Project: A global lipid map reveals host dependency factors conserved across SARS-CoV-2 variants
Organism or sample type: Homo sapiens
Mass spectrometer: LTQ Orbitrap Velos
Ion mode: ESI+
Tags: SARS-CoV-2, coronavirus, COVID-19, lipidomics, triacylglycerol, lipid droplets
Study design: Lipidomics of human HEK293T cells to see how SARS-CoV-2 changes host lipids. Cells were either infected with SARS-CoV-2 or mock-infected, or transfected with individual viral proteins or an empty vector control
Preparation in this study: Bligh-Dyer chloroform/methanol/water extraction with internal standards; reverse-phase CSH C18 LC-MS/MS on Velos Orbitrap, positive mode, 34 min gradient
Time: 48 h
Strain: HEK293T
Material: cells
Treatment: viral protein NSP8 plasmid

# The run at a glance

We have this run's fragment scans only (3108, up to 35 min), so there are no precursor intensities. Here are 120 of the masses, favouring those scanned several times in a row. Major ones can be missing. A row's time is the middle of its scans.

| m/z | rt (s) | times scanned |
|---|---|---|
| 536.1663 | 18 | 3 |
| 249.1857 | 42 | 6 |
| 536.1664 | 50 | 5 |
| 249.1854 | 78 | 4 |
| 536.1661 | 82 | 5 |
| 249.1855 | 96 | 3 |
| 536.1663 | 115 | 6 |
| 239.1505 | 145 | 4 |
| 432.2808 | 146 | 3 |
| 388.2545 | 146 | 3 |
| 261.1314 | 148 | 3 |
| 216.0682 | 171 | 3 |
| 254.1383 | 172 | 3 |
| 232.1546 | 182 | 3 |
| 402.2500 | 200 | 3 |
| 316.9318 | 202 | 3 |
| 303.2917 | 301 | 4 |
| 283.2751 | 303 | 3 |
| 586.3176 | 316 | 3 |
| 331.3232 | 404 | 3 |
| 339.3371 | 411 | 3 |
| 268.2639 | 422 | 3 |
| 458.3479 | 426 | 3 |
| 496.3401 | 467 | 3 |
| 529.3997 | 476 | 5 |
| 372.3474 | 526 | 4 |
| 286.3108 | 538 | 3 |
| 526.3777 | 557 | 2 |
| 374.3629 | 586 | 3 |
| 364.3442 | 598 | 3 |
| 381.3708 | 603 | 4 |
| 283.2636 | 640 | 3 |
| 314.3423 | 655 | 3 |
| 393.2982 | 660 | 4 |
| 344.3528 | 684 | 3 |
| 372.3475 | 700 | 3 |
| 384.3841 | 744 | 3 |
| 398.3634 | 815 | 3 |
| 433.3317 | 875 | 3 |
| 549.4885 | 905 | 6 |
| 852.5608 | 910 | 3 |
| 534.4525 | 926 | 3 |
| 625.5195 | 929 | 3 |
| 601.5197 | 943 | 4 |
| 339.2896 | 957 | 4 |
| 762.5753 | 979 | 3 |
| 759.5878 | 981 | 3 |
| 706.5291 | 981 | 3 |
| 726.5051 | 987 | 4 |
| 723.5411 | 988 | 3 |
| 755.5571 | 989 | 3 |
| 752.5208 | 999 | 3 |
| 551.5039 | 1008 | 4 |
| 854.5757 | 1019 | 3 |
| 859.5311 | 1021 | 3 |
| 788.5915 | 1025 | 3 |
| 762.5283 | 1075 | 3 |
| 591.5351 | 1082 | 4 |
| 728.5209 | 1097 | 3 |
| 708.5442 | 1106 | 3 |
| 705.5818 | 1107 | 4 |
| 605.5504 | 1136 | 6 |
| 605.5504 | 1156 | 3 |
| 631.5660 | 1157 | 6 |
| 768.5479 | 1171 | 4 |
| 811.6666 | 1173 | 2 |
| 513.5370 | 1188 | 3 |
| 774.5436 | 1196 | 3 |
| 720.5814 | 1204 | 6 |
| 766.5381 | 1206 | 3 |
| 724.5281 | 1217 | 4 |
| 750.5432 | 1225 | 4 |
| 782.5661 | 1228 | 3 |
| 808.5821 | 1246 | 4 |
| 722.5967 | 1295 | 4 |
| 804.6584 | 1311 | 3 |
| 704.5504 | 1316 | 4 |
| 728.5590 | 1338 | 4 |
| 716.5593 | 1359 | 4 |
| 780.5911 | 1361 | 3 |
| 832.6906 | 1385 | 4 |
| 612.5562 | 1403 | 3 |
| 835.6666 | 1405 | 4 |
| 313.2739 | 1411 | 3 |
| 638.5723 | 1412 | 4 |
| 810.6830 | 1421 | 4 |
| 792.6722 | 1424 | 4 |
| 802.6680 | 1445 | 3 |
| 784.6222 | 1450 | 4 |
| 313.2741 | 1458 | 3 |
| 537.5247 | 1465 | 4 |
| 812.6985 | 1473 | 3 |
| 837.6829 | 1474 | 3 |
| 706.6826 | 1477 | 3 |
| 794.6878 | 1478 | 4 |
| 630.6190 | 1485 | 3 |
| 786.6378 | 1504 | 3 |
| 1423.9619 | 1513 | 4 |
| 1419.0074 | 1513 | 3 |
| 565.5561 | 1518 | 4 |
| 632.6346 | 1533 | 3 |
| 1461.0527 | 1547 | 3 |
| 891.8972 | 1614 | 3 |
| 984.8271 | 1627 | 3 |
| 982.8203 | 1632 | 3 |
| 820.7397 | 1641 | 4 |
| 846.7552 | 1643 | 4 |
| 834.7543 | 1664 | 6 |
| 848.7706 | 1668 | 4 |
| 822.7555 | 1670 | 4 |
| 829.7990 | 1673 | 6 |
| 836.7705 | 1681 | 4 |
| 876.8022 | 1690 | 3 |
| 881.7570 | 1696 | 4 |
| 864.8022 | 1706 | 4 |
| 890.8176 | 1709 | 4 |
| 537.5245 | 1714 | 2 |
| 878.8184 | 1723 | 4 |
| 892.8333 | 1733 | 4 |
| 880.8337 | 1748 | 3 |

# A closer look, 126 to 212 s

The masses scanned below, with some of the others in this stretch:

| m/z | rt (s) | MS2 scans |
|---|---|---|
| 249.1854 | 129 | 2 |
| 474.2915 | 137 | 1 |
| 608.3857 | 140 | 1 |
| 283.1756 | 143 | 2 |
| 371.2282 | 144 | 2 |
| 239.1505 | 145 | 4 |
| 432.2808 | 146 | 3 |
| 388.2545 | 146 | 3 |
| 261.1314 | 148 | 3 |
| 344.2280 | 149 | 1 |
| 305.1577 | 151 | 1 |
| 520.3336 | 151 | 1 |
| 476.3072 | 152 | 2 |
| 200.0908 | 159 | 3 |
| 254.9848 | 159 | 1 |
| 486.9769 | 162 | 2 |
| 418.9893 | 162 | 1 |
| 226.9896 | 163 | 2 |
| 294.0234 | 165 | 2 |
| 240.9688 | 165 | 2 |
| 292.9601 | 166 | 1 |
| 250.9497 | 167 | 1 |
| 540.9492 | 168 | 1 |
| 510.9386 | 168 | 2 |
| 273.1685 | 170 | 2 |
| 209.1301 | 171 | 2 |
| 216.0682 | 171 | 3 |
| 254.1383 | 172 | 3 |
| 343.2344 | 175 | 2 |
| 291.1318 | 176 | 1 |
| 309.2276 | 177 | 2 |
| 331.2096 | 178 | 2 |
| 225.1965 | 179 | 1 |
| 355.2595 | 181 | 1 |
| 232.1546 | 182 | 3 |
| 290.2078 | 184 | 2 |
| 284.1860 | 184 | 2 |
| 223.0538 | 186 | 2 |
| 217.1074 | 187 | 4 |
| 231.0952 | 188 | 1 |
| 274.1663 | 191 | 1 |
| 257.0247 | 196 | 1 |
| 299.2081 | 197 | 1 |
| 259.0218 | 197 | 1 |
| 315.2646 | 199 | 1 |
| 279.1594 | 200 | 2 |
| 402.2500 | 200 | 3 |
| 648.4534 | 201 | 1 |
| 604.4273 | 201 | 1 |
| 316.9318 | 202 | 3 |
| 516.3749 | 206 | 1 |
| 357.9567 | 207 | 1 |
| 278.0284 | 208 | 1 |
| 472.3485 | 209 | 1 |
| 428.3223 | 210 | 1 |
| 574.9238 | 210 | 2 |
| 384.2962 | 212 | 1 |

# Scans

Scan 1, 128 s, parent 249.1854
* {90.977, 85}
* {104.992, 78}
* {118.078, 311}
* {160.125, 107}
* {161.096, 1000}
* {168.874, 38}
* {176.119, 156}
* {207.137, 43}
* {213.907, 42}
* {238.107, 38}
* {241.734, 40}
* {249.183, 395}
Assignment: Tentative composition C16H25O2+. Possibly formed in the source. (p = 0.58).
Fragment ions:
- 118.078 C9H10+•
- 160.125 C12H16+•
- 161.096 C11H13O+ (C5H12O lost)
- 176.119 C12H16O+•
- 207.137 C13H19O2+ (C3H6 lost)
- 249.183 C16H25O2+ precursor

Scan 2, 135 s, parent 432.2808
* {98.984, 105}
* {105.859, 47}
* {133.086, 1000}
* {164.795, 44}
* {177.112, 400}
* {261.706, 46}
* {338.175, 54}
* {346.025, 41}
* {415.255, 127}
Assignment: Likely Nonaethylene glycol, OCCOCCOCCOCCOCCOCCOCCOCCOCCO (C18H38O10, [M+NH4]+). (p = 0.89). Class: Organooxygen compounds.
Fragment ions:
- 133.086 C6H13O3+
- 177.112 C8H17O4+
- 415.255 C18H39O10+ (NH3 lost)
Ranked candidates for C18H38O10 [M+NH4]+:
- 0.89 Nonaethylene glycol, OCCOCCOCCOCCOCCOCCOCCOCCOCCO
- 0.11 other

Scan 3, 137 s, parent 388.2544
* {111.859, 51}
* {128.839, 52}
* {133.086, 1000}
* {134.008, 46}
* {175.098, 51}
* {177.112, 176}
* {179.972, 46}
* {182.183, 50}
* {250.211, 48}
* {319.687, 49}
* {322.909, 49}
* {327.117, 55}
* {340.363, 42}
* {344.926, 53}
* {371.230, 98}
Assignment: Tentative composition C16H38NO9+. Another ion of the same compound would help confirm this. (p = 0.73).
Fragment ions:
- 133.086 C6H13O3+
- 134.008 C3H4NO5+
- 177.112 C8H17O4+

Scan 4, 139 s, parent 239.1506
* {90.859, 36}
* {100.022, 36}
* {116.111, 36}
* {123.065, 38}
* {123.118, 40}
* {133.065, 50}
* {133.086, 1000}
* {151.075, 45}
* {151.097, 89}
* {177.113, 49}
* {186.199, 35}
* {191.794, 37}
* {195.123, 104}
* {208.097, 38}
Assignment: By mass alone: 151.097 C6H15O4+, 133.086 C6H13O3+.

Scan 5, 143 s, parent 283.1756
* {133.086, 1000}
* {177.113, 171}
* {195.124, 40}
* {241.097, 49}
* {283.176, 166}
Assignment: Likely Hexaethylene glycol, OCCOCCOCCOCCOCCOCCO (C12H26O7, [M+H]+). (p = 0.81). Class: Organooxygen compounds. A better scan would help confirm this.
Fragment ions:
- 133.086 C6H13O3+
- 177.113 C8H17O4+
- 283.176 C12H27O7+ precursor
Ranked candidates for C12H26O7 [M+H]+:
- 0.81 Hexaethylene glycol, OCCOCCOCCOCCOCCOCCO
- 0.19 other

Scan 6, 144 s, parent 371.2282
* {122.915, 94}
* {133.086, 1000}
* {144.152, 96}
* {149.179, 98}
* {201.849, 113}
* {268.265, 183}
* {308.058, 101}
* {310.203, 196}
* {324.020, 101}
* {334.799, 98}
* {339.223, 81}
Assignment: The ion is C16H35O9+. A better scan would help confirm this. (p = 0.92).
Fragment ions:
- 133.086 C6H13O3+

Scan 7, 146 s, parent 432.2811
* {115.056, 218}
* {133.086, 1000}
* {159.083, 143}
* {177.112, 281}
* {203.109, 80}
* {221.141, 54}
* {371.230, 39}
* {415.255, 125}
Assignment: Likely Nonaethylene glycol, OCCOCCOCCOCCOCCOCCOCCOCCOCCO (C18H38O10, [M+NH4]+). (p = 0.79). Class: Organooxygen compounds.
Fragment ions:
- 133.086 C6H13O3+
- 177.112 C8H17O4+
- 415.255 C18H39O10+ (NH3 lost)
Ranked candidates for C18H38O10 [M+NH4]+:
- 0.79 Nonaethylene glycol, OCCOCCOCCOCCOCCOCCOCCOCCOCCO
- 0.21 other

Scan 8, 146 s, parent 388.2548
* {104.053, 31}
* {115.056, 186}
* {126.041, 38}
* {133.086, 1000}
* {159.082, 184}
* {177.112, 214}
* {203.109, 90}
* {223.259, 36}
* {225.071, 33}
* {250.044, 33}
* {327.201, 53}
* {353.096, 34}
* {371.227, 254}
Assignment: Likely Octaethylene glycol, OCCOCCOCCOCCOCCOCCOCCOCCO (C16H34O9, [M+NH4]+). A better scan would help confirm this. (p = 0.72).
Fragment ions:
- 133.086 C6H13O3+
- 177.112 C8H17O4+
- 327.201 C14H31O8+ (C2H7NO lost)
- 371.227 C16H35O9+ (NH3 lost)
Ranked candidates for C16H34O9 [M+NH4]+:
- 0.72 Octaethylene glycol, OCCOCCOCCOCCOCCOCCOCCOCCO
- 0.28 other

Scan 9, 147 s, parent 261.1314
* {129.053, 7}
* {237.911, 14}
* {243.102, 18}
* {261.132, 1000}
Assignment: Tentative composition C10H22NaO6+. Another ion of the same compound would help confirm this.

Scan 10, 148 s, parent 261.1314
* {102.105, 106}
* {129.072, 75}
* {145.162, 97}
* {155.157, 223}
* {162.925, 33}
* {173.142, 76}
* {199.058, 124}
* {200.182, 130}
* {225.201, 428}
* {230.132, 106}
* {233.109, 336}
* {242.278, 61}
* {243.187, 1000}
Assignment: Tentative composition C10H22NaO6+. A better scan would help confirm this. Some main peaks are unassigned, so the spectrum may be mixed.

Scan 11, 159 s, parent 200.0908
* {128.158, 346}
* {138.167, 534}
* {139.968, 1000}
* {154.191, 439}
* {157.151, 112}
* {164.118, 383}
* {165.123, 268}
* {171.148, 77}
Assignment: By mass alone: 165.123 C6H17N2O3+.

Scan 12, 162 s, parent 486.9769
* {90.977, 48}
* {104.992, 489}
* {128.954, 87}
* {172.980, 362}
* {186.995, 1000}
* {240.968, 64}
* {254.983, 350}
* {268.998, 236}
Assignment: Probably not a sample metabolite as such: salt cluster ion, C10H12O10F3Na6+. (p = 0.77)

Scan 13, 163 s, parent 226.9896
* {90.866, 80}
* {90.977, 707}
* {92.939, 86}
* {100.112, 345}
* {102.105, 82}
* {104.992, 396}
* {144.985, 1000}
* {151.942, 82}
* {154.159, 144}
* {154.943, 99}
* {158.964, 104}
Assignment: Likely inorganic or metal-containing ion. (p = 0.80)

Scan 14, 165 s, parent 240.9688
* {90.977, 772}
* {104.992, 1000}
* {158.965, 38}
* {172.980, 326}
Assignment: Probably not a sample metabolite as such: salt cluster ion, C4H5O6Na4+. (p = 0.97)

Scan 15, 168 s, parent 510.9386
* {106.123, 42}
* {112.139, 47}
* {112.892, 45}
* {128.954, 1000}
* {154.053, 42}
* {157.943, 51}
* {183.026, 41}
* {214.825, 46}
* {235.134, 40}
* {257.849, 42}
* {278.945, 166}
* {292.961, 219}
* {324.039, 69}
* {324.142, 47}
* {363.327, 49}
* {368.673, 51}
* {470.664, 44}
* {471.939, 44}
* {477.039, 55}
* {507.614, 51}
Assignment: Likely inorganic or metal-containing ion. (p = 0.65)

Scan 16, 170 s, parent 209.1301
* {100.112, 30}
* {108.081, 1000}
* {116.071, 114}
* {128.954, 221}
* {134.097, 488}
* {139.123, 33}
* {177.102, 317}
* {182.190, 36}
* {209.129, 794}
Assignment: By mass alone: 134.097 C9H12N+, 116.071 C5H10NO2+, 108.081 C7H10N+.

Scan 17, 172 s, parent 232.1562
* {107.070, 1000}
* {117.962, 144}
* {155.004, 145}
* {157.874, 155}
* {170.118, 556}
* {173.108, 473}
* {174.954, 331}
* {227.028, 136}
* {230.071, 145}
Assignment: By mass alone: 170.118 C9H16NO2+, 107.070 C4H11O3+.

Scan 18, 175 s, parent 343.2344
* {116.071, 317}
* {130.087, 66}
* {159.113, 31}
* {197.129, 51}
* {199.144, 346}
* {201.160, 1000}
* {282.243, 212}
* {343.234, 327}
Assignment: Ranked ion formulas (unconfirmed): C16H31N4O4+ 0.73. Top candidate: [M+H]+ of C16H30N4O4. If C16H31N4O4+: assigned product ions: 201.160 C10H21N2O2+, 199.144 C10H19N2O2+, 197.129 C10H17N2O2+, 130.087 C6H12NO2+, 116.071 C5H10NO2+.

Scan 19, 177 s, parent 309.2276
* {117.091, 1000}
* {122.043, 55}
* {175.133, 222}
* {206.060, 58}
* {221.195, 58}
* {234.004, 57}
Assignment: Tentatively PPG (5), CC(O)COC(C)COC(C)COC(C)COC(C)CO (C15H32O6, [M+H]+). (p = 0.57). Class: Organooxygen compounds.
Fragment ions:
- 117.091 C6H13O2+
- 175.133 C9H19O3+
Ranked candidates for C15H32O6 [M+H]+:
- 0.57 PPG (5), CC(O)COC(C)COC(C)COC(C)COC(C)CO
- 0.06 CC(O)COC(C)COCC(C)OCC(C)OCC(C)O
- 0.06 CC(O)COCC(C)OC(C)COCC(C)OC(C)CO
- 0.31 other

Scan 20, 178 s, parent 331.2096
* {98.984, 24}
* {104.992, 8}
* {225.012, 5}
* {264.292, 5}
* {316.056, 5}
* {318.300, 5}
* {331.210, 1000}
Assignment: Comes out with scan 19, and together they fit one molecule, C15H32O6, as [M+H]+ there and [M+Na]+ here. The ion is then C15H32NaO6+.

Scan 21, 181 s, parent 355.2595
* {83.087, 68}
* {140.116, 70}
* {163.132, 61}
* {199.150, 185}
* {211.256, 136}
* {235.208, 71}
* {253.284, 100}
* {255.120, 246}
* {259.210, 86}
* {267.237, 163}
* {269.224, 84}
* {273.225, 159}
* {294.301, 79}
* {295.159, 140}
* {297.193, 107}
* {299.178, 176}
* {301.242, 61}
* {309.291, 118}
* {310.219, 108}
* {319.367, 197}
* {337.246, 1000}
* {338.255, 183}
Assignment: Tentative composition C19H35N2O4+. Some main peaks are unassigned, so the spectrum may be mixed.

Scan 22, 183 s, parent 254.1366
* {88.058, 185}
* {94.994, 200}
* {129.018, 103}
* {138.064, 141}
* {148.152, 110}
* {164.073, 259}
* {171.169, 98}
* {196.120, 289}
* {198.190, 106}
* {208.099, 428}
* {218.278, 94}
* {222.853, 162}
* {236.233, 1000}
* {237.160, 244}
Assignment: Tentative composition C11H21NNaO4+. Another ion of the same compound would help confirm this. Some main peaks are unassigned, so the spectrum may be mixed.

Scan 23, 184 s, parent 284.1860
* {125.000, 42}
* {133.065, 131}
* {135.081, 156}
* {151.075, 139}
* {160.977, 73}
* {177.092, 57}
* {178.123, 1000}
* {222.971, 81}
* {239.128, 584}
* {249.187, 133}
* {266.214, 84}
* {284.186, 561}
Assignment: Losses from the precursor: C2H7N to 239.128. Ranked ion formulas (unconfirmed): C15H26NO4+ 0.60. If C15H26NO4+: fragment formulas: 239.128 C13H19O4+, 178.123 C11H16NO+, 151.075 C9H11O2+, 135.081 C9H11O+, 133.065 C9H9O+.

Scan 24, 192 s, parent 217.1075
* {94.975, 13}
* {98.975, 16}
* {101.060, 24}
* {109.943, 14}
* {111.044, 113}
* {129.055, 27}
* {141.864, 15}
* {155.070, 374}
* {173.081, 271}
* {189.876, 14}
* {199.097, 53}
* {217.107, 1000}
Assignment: Tentative composition C10H17O5+. This spectrum alone may not be enough to confirm it. (p = 0.67).
Fragment ions:
- 101.060 C5H9O2+
- 111.044 C6H7O2+
- 129.055 C6H9O3+ (C4H8O2 lost)
- 155.070 C8H11O3+ (C2H6O2 lost)
- 173.081 C8H13O4+ (C2H4O lost)
- 199.097 C10H15O4+ (H2O lost)
- 217.107 C10H17O5+ precursor
Ranked candidates:
- 0.09 bis(2-hydroxyethyl) hexanedioate, O=C(CCCCC(=O)OCCO)OCCO as [M+H-H2O]+
- 0.09 Lactone G (AA-DEG), O=C1CCCCC(=O)OCCOCCO1 as [M+H]+
- 0.06 6-[2-(2-hydroxyethoxy)ethoxy]-6-oxohexanoic acid, O=C(O)CCCCC(=O)OCCOCCO as [M+H-H2O]+
- 0.76 other

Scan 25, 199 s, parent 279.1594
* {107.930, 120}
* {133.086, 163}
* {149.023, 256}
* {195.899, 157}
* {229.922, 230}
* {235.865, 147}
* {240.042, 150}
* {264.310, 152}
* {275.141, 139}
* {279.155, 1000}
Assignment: Likely formula C16H22O4 ([M+H]+, ion C16H23O4+).

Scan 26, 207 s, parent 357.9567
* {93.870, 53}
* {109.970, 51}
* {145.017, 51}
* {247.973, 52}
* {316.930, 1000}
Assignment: Likely inorganic or metal-containing ion. (p = 0.65)

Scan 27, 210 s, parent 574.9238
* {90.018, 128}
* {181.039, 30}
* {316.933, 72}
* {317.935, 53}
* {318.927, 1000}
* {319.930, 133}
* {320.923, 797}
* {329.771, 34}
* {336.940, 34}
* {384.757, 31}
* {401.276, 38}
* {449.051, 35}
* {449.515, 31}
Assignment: Likely inorganic or metal-containing ion. (p = 0.65)

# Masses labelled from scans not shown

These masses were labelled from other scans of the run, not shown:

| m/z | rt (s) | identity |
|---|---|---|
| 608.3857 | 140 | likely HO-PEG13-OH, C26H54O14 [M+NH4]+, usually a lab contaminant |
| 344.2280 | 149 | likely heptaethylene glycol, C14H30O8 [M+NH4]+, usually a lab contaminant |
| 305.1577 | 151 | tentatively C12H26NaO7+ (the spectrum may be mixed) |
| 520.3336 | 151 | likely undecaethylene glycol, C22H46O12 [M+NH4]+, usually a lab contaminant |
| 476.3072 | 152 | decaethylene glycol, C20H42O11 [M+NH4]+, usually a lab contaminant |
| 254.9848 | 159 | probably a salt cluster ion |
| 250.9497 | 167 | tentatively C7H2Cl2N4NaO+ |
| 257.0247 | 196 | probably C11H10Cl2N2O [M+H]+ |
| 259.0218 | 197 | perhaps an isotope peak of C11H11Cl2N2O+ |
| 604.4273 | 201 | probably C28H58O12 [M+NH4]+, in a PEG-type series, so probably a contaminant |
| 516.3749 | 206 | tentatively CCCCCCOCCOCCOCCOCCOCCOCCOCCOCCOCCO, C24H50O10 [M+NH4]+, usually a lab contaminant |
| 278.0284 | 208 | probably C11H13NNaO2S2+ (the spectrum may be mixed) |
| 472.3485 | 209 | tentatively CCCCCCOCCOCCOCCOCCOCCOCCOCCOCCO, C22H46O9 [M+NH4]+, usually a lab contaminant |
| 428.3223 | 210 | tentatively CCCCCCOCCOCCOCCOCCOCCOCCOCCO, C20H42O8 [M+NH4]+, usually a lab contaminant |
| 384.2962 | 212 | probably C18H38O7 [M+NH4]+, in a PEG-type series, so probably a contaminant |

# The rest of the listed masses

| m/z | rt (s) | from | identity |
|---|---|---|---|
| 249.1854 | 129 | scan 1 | tentatively C16H25O2+ |
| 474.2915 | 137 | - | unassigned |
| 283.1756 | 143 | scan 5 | likely Hexaethylene glycol, C12H26O7 [M+H]+, usually a lab contaminant |
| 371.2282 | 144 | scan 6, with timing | probably [M+H]+ of the molecule that gives 388.2545 (likely Octaethylene glycol), usually a lab contaminant |
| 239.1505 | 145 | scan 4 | unassigned |
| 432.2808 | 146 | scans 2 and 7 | likely Nonaethylene glycol, C18H38O10 [M+NH4]+, usually a lab contaminant |
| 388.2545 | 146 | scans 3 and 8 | likely Octaethylene glycol, C16H34O9 [M+NH4]+, usually a lab contaminant |
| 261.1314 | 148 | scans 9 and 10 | tentatively C10H22NaO6+ |
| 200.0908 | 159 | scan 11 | unassigned |
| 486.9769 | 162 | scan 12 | probably a salt cluster ion |
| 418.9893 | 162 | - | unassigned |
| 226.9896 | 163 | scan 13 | probably an inorganic or metal-containing ion |
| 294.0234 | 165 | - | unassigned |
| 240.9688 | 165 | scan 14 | probably a salt cluster ion |
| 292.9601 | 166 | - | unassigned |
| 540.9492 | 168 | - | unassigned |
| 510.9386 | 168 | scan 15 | probably an inorganic or metal-containing ion |
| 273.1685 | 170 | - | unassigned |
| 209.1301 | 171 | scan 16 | unassigned |
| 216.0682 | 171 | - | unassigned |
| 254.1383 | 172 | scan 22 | tentatively C11H21NNaO4+ (the spectrum may be mixed) |
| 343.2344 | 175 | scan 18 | unassigned |
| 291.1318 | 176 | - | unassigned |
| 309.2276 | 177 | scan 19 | tentatively PPG (5), C15H32O6 [M+H]+, usually a lab contaminant |
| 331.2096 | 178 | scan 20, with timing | probably [M+Na]+ of the molecule that gives 309.2276 (tentatively PPG (5)), usually a lab contaminant |
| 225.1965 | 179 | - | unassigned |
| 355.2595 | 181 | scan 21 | tentatively C19H35N2O4+ (the spectrum may be mixed) |
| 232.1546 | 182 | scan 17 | unassigned |
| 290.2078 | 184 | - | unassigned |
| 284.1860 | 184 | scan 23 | unassigned |
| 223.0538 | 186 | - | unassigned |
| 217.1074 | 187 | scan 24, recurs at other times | tentatively C10H17O5+ (perhaps background, or a peak's tail) |
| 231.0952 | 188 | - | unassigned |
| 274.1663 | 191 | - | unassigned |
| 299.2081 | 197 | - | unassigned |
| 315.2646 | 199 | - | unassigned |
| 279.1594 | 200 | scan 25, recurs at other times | probably C16H22O4 [M+H]+ (perhaps background, or a peak's tail) |
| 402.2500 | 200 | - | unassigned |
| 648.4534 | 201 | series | probably an ethoxylated polymer, one of a series with steps of C2H4O |
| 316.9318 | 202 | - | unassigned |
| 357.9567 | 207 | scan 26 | probably an inorganic or metal-containing ion |
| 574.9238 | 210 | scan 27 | probably an inorganic or metal-containing ion |

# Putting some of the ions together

- At 146 s, 2 masses probably come from one molecule, likely Octaethylene glycol (C16H34O9), usually a lab contaminant: 388.2545 [M+NH4]+ and 371.2282 [M+H]+.
- At 177 s, 2 masses probably come from one molecule, tentatively PPG (5) (C15H32O6), usually a lab contaminant: 309.2276 [M+H]+ and 331.2096 [M+Na]+.